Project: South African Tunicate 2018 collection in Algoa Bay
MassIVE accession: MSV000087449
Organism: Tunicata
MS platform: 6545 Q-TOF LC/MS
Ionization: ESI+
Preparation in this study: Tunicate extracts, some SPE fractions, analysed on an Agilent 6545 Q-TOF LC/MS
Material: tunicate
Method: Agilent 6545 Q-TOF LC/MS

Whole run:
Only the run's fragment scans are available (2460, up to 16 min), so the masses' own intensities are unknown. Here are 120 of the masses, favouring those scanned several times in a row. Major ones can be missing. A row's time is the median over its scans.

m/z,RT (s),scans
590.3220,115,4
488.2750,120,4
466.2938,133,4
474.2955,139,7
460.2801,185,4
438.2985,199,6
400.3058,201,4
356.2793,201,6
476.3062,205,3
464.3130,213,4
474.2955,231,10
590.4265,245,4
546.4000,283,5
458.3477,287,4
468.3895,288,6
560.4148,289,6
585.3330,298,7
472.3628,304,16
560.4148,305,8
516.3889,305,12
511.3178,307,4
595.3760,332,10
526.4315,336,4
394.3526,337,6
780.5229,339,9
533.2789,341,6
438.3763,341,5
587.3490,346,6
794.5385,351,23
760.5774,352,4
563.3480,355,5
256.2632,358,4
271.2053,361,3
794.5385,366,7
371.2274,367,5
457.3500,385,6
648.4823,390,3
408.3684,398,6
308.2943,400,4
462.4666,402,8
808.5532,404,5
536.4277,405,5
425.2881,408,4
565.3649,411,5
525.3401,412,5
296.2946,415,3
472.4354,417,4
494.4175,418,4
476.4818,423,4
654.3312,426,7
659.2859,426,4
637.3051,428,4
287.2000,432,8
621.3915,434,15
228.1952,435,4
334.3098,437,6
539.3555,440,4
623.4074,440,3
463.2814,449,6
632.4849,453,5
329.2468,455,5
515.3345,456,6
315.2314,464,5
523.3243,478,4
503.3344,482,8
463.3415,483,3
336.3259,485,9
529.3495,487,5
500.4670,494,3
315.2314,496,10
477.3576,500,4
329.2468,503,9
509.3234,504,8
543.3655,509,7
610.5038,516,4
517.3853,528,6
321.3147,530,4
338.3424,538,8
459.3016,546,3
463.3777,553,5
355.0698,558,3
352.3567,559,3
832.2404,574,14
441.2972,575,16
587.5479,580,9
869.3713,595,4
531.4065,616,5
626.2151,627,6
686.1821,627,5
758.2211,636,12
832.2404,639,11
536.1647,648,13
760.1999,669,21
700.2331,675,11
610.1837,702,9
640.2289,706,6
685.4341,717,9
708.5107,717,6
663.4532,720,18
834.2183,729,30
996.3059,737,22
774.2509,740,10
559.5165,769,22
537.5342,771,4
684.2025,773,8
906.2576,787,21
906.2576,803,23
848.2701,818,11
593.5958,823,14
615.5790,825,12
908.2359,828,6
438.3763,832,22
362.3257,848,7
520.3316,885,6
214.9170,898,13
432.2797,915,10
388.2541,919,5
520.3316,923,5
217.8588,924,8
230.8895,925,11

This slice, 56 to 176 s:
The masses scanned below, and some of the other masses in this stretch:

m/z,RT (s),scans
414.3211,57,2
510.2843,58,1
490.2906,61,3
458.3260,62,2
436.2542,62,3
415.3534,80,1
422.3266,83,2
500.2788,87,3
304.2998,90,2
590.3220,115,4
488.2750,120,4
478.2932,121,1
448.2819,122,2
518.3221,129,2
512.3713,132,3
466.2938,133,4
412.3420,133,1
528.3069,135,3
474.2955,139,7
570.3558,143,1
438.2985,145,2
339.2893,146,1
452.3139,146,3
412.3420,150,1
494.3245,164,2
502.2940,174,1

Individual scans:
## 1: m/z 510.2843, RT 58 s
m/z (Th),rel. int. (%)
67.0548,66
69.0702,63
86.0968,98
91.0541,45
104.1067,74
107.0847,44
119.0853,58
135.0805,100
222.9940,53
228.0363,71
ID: By mass alone: 135.0805 C9H11O+, 119.0853 C9H11+, 107.0847 C8H11+, 104.1067 C5H14NO+, 91.0541 C7H7+, 86.0968 C5H12N+, 69.0702 C5H9+, 67.0548 C5H7+. No formula scored well. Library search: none.

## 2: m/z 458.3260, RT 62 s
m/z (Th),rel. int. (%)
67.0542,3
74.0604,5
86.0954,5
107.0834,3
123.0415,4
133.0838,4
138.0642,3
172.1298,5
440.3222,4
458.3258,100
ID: By mass alone: 74.0604 C3H8NO+, 67.0542 C5H7+. No formula scored well. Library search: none.

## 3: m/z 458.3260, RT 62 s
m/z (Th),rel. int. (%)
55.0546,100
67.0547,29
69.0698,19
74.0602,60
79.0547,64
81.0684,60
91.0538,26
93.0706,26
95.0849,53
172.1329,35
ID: Tentative composition C28H44NO4+.
Peak assignments:
  55.0546 C4H7+
  67.0547 C5H7+
  69.0698 C5H9+
  79.0547 C6H7+
  91.0538 C7H7+
  93.0706 C7H9+
  95.0849 C7H11+
  172.1329 C9H18NO2+

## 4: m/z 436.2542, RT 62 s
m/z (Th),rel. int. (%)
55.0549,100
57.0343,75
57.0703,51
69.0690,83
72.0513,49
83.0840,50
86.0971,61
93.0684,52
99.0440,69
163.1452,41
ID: Tentative composition C20H38NO9+. A better scan would help confirm this.

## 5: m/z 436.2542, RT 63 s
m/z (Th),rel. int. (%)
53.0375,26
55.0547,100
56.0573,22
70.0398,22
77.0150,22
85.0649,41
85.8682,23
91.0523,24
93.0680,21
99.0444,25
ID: Tentative composition C20H38NO9+.

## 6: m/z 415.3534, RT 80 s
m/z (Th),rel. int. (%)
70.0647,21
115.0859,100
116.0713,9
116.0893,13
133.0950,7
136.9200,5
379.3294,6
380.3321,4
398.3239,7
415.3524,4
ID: C23H47N2O4+; most likely C23H46N2O4 as [M+H]+. No structure assigned. Likely class: Carboxylic acids and derivatives.
Chance of each structure for C23H46N2O4 [M+H]+:
  3-hydroxyoctadecanoyl ornithine, CCCCCCCCCCCCCCCC(O)CC(=O)NC(CCCN)C(=O)O 0.19
  none of these 0.81
Peak assignments:
  70.0647 C4H8N+
  115.0859 C5H11N2O+
  116.0713 C5H10NO2+
  415.3524 C23H47N2O4+ (precursor)

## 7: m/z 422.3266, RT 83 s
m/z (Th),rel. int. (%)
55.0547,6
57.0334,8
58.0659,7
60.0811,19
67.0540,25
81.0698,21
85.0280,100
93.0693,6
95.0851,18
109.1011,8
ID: Ion formula C25H44NO4+; adduct and structure open. Likely class: Fatty Acyls.
Peak assignments:
  55.0547 C4H7+
  57.0334 C3H5O+
  58.0659 C3H8N+
  60.0811 C3H10N+
  67.0540 C5H7+
  81.0698 C6H9+
  85.0280 C4H5O2+
  93.0693 C7H9+
  95.0851 C7H11+
  109.1011 C8H13+

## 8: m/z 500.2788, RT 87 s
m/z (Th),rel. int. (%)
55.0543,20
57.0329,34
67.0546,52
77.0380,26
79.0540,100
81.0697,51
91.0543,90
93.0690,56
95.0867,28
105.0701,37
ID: C25H43NO7P+; most likely C25H42NO7P as [M+H]+. No structure assigned.
Peak assignments:
  55.0543 C4H7+
  57.0329 C3H5O+
  67.0546 C5H7+
  77.0380 C6H5+
  79.0540 C6H7+
  81.0697 C6H9+
  91.0543 C7H7+
  93.0690 C7H9+
  105.0701 C8H9+

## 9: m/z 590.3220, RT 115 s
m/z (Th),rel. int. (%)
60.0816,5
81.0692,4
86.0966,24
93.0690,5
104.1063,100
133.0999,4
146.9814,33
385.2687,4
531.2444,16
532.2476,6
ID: Tentatively the lipid LPC 22:6 (C30H50NO7P, [M+Na]+).
Peak assignments:
  60.0816 C3H10N+
  86.0966 C5H12N+
  93.0690 C7H9+
  104.1063 C5H14NO+
  146.9814 C2H5NaO4P+

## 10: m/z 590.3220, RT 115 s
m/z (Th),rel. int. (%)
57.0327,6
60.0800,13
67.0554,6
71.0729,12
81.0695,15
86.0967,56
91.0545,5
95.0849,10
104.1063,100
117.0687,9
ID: Tentatively the lipid LPC 22:6 (C30H50NO7P, [M+Na]+).
Peak assignments:
  57.0327 C3H5O+
  60.0800 C3H10N+
  81.0695 C6H9+
  86.0967 C5H12N+
  91.0545 C7H7+
  95.0849 C7H11+
  104.1063 C5H14NO+

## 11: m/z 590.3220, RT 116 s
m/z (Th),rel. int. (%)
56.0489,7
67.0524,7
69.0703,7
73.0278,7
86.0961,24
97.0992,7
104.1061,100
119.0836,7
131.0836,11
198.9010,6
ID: Tentatively the lipid LPC 22:6 (C30H50NO7P, [M+Na]+). A better scan would help confirm this.
Peak assignments:
  56.0489 C3H6N+
  69.0703 C5H9+
  73.0278 C3H5O2+
  86.0961 C5H12N+
  104.1061 C5H14NO+

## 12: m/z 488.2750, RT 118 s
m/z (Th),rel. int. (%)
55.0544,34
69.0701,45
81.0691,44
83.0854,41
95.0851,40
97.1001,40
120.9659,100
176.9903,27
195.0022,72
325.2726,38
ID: Ion formula C22H44NNaO7P+; adduct and structure open. Likely class: Glycerophospholipids. A better scan would help confirm this.
Peak assignments:
  55.0544 C4H7+
  69.0701 C5H9+
  81.0691 C6H9+
  83.0854 C6H11+
  95.0851 C7H11+
  195.0022 C3H9NaO6P+

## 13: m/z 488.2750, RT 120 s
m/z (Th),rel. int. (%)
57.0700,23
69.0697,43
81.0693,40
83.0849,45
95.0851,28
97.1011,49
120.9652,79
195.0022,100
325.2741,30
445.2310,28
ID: C22H44NNaO7P+; most likely C22H44NO7P as [M+Na]+. No structure assigned. Likely class: Glycerophospholipids. A better scan would help confirm this.
Peak assignments:
  57.0700 C4H9+
  69.0697 C5H9+
  81.0693 C6H9+
  83.0849 C6H11+
  95.0851 C7H11+
  97.1011 C7H13+
  195.0022 C3H9NaO6P+
  325.2741 C20H37O3+
  445.2310 C20H39NaO7P+ (C2H5N lost)

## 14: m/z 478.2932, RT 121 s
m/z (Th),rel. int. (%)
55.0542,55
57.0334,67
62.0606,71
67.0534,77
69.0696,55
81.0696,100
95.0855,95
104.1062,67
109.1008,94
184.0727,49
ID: LPC 15:2, C23H44NO7P, [M+H]+; lysophosphatidylcholine by its class-specific fragments. Double-bond position and branching are not determined.
Peak assignments:
  55.0542 C4H7+
  57.0334 C3H5O+
  62.0606 C2H8NO+
  67.0534 C5H7+
  69.0696 C5H9+
  81.0696 C6H9+
  95.0855 C7H11+
  104.1062 C5H14NO+
  109.1008 C8H13+
  184.0727 C5H15NO4P+

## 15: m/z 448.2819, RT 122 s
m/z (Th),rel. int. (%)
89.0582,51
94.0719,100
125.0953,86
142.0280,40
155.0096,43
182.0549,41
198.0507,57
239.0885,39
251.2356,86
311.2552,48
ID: Tentative composition C22H43NO6P+. This ion alone may not settle the call.

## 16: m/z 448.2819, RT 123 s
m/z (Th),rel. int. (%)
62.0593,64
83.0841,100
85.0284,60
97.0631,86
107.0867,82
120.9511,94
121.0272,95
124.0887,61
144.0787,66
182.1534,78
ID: Ion formula C22H43NO6P+; adduct and structure open. This ion alone may not settle the call.
Peak assignments:
  62.0593 C2H8NO+
  85.0284 C4H5O2+
  182.1534 C11H20NO+

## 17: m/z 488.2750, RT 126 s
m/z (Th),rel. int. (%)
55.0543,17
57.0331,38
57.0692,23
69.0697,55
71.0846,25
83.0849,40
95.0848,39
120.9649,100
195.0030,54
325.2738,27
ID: Tentative composition C22H44NNaO7P+. This ion alone may not settle the call.
Peak assignments:
  55.0543 C4H7+
  57.0331 C3H5O+
  57.0692 C4H9+
  69.0697 C5H9+
  71.0846 C5H11+
  83.0849 C6H11+
  95.0848 C7H11+
  195.0030 C3H9NaO6P+
  325.2738 C20H37O3+

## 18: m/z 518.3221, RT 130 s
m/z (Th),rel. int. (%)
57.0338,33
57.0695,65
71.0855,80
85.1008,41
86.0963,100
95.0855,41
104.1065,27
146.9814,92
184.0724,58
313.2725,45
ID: Likely the lipid PC O-16:0 (C24H50NO7P, [M+Na]+).
Peak assignments:
  57.0338 C3H5O+
  57.0695 C4H9+
  71.0855 C5H11+
  85.1008 C6H13+
  86.0963 C5H12N+
  95.0855 C7H11+
  104.1065 C5H14NO+
  146.9814 C2H5NaO4P+
  313.2725 C19H37O3+

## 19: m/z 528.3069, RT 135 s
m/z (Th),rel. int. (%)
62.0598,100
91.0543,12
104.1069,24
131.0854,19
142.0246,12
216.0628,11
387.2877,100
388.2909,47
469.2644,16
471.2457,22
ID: lysophosphatidylethanolamine; LPE 22:5; C27H46NO7P; [M+H]+.
Peak assignments:
  62.0598 C2H8NO+
  91.0543 C7H7+
  131.0854 C10H11+
  216.0628 C5H15NO6P+
  387.2877 C25H39O3+

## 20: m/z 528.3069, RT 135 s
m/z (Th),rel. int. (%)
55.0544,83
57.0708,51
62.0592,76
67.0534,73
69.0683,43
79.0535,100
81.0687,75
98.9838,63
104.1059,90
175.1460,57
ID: By mass alone: 79.0535 C6H7+, 67.0534 C5H7+, 62.0592 C2H8NO+, 55.0544 C4H7+. No formula scored well. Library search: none.

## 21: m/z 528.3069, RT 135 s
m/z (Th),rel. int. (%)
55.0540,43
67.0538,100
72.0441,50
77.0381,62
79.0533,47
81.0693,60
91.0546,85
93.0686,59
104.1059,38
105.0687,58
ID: By mass alone: 91.0546 C7H7+, 81.0693 C6H9+, 79.0533 C6H7+, 77.0381 C6H5+, 72.0441 C3H6NO+, 67.0538 C5H7+, 55.0540 C4H7+. Tentative formulas, best first: C29H42N3O6+ 0.11. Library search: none.

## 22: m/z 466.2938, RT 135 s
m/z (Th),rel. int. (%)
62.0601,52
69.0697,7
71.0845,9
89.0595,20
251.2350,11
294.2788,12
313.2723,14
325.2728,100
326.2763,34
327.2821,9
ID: [M+H]+ of LPE 17:1, C22H44NO7P (rule-based lipid annotation).
Peak assignments:
  62.0601 C2H8NO+
  69.0697 C5H9+
  71.0845 C5H11+
  89.0595 C4H9O2+
  294.2788 C19H36NO+
  313.2723 C19H37O3+
  325.2728 C20H37O3+

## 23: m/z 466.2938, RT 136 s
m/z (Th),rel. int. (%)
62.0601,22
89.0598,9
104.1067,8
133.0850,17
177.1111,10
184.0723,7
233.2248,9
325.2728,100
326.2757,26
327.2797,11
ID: Ion formula C22H45NO7P+; adduct and structure open. Likely class: Glycerophospholipids.
Peak assignments:
  62.0601 C2H8NO+
  89.0598 C4H9O2+
  104.1067 C5H14NO+
  133.0850 C6H13O3+
  177.1111 C8H17O4+
  184.0723 C5H15NO4P+
  325.2728 C20H37O3+

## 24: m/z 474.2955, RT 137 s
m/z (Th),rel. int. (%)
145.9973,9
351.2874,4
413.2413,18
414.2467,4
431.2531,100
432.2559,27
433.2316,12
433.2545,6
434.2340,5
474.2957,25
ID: Likely the lipid LPE O-17:1 (C22H46NO6P, [M+Na]+).
Peak assignments:
  145.9973 C2H6NNaO3P+
  413.2413 C20H39NaO5P+ (C2H7NO lost)
  431.2531 C20H41NaO6P+ (C2H5N lost)
  474.2957 C22H46NNaO6P+ (precursor)

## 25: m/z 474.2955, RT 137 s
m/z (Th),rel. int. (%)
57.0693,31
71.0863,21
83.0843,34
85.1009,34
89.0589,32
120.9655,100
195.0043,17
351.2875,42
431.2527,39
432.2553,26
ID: Ion formula C22H46NNaO6P+; adduct and structure open.

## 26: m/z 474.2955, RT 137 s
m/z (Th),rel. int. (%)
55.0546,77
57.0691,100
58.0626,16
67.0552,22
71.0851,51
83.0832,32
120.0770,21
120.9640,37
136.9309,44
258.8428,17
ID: Tentative composition C22H46NNaO6P+. A better scan would help confirm this.
Peak assignments:
  55.0546 C4H7+
  57.0691 C4H9+
  71.0851 C5H11+

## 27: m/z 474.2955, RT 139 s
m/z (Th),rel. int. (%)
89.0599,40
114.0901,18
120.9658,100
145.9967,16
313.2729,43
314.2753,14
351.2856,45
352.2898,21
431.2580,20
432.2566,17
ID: Tentative composition C22H46NNaO6P+.

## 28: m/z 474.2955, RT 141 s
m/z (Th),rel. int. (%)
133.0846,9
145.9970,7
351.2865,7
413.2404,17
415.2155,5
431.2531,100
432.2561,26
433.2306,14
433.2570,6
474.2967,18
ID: Likely the lipid LPE O-17:1 (C22H46NO6P, [M+Na]+).
Peak assignments:
  145.9970 C2H6NNaO3P+
  351.2865 C20H40NaO3+
  413.2404 C20H39NaO5P+ (C2H7NO lost)
  431.2531 C20H41NaO6P+ (C2H5N lost)
  474.2967 C22H46NNaO6P+ (precursor)

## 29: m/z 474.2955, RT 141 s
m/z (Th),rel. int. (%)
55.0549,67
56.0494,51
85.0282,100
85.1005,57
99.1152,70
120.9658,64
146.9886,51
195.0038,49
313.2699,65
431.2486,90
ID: Tentative composition C22H46NNaO6P+.

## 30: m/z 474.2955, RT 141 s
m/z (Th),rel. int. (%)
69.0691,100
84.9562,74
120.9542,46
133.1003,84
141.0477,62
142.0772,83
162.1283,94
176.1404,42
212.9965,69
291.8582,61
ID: Tentative composition C22H46NNaO6P+. A better scan would help confirm this.

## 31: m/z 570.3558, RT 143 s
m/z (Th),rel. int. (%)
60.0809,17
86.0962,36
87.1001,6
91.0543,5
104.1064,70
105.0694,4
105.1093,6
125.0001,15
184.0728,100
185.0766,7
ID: Fragments are those of a lysophosphatidylcholine. Mass fits LPC 22:5, C30H52NO7P, as [M+H]+. The chain is known only by its carbons and double bonds.
Peak assignments:
  60.0809 C3H10N+
  86.0962 C5H12N+
  91.0543 C7H7+
  104.1064 C5H14NO+
  125.0001 C2H6O4P+
  184.0728 C5H15NO4P+

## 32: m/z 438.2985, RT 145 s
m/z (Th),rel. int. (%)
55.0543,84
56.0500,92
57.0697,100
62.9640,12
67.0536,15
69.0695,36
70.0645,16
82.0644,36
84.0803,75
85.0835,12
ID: Likely the lipid LPE O-16:1 (C21H44NO6P, [M+H]+). A better scan would help confirm this.
Peak assignments:
  55.0543 C4H7+
  56.0500 C3H6N+
  57.0697 C4H9+
  67.0536 C5H7+
  69.0695 C5H9+
  70.0645 C4H8N+
  82.0644 C5H8N+
  84.0803 C5H10N+

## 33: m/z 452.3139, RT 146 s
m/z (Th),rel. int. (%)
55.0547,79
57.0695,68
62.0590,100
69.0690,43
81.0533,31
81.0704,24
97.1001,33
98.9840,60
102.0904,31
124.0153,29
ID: Tentative composition C22H47NO6P+.
Peak assignments:
  55.0547 C4H7+
  57.0695 C4H9+
  69.0690 C5H9+
  81.0704 C6H9+
  98.9840 H4O4P+

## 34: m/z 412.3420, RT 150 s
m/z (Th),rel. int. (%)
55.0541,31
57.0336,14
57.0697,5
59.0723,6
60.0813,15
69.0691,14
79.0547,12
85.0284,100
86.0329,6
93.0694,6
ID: Ion formula C24H46NO4+; adduct and structure open. Likely class: Fatty Acyls.
Peak assignments:
  55.0541 C4H7+
  57.0336 C3H5O+
  57.0697 C4H9+
  60.0813 C3H10N+
  69.0691 C5H9+
  79.0547 C6H7+
  85.0284 C4H5O2+
  93.0694 C7H9+

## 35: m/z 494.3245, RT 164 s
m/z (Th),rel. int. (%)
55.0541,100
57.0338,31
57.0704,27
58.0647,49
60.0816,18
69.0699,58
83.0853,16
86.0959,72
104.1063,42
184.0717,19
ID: Ion formula C24H49NO7P+; adduct and structure open. Likely class: Glycerophospholipids.
Peak assignments:
  55.0541 C4H7+
  57.0338 C3H5O+
  57.0704 C4H9+
  58.0647 C3H8N+
  60.0816 C3H10N+
  69.0699 C5H9+
  83.0853 C6H11+
  86.0959 C5H12N+
  104.1063 C5H14NO+

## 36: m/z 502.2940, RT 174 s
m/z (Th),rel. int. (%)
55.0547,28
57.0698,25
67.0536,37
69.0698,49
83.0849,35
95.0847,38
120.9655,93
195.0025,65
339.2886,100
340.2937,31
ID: C23H46NNaO7P+; most likely C23H46NO7P as [M+Na]+. No structure assigned. Likely class: Glycerophospholipids.
Peak assignments:
  55.0547 C4H7+
  57.0698 C4H9+
  67.0536 C5H7+
  69.0698 C5H9+
  83.0849 C6H11+
  95.0847 C7H11+
  195.0025 C3H9NaO6P+

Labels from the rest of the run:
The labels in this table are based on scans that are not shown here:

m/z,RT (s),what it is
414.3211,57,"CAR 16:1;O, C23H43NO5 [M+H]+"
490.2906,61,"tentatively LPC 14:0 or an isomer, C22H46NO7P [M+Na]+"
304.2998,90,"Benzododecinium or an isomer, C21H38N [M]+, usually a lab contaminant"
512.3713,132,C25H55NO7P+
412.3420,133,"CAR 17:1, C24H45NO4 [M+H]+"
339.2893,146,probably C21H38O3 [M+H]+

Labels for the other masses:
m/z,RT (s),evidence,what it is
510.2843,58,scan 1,unknown
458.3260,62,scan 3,tentatively C28H44NO4+
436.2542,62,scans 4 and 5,tentatively C20H38NO9+
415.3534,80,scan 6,probably C23H46N2O4 [M+H]+
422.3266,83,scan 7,C25H44NO4+
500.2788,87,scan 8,probably C25H42NO7P [M+H]+
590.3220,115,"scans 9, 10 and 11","tentatively LPC 22:6, C30H50NO7P [M+Na]+"
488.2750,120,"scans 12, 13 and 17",probably C22H44NO7P [M+Na]+
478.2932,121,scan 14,"LPC 15:2, C23H44NO7P [M+H]+"
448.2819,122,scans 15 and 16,tentatively C22H43NO6P+
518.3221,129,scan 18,"likely PC O-16:0, C24H50NO7P [M+Na]+"
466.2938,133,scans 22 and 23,"LPE 17:1, C22H44NO7P [M+H]+"
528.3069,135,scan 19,"LPE 22:5, C27H46NO7P [M+H]+"
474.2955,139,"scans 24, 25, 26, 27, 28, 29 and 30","likely LPE O-17:1, C22H46NO6P [M+Na]+"
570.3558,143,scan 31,"LPC 22:5, C30H52NO7P [M+H]+"
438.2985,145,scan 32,"likely LPE O-16:1, C21H44NO6P [M+H]+"
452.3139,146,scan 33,tentatively C22H47NO6P+
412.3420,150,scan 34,C24H46NO4+
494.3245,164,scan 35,C24H49NO7P+
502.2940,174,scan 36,probably C23H46NO7P [M+Na]+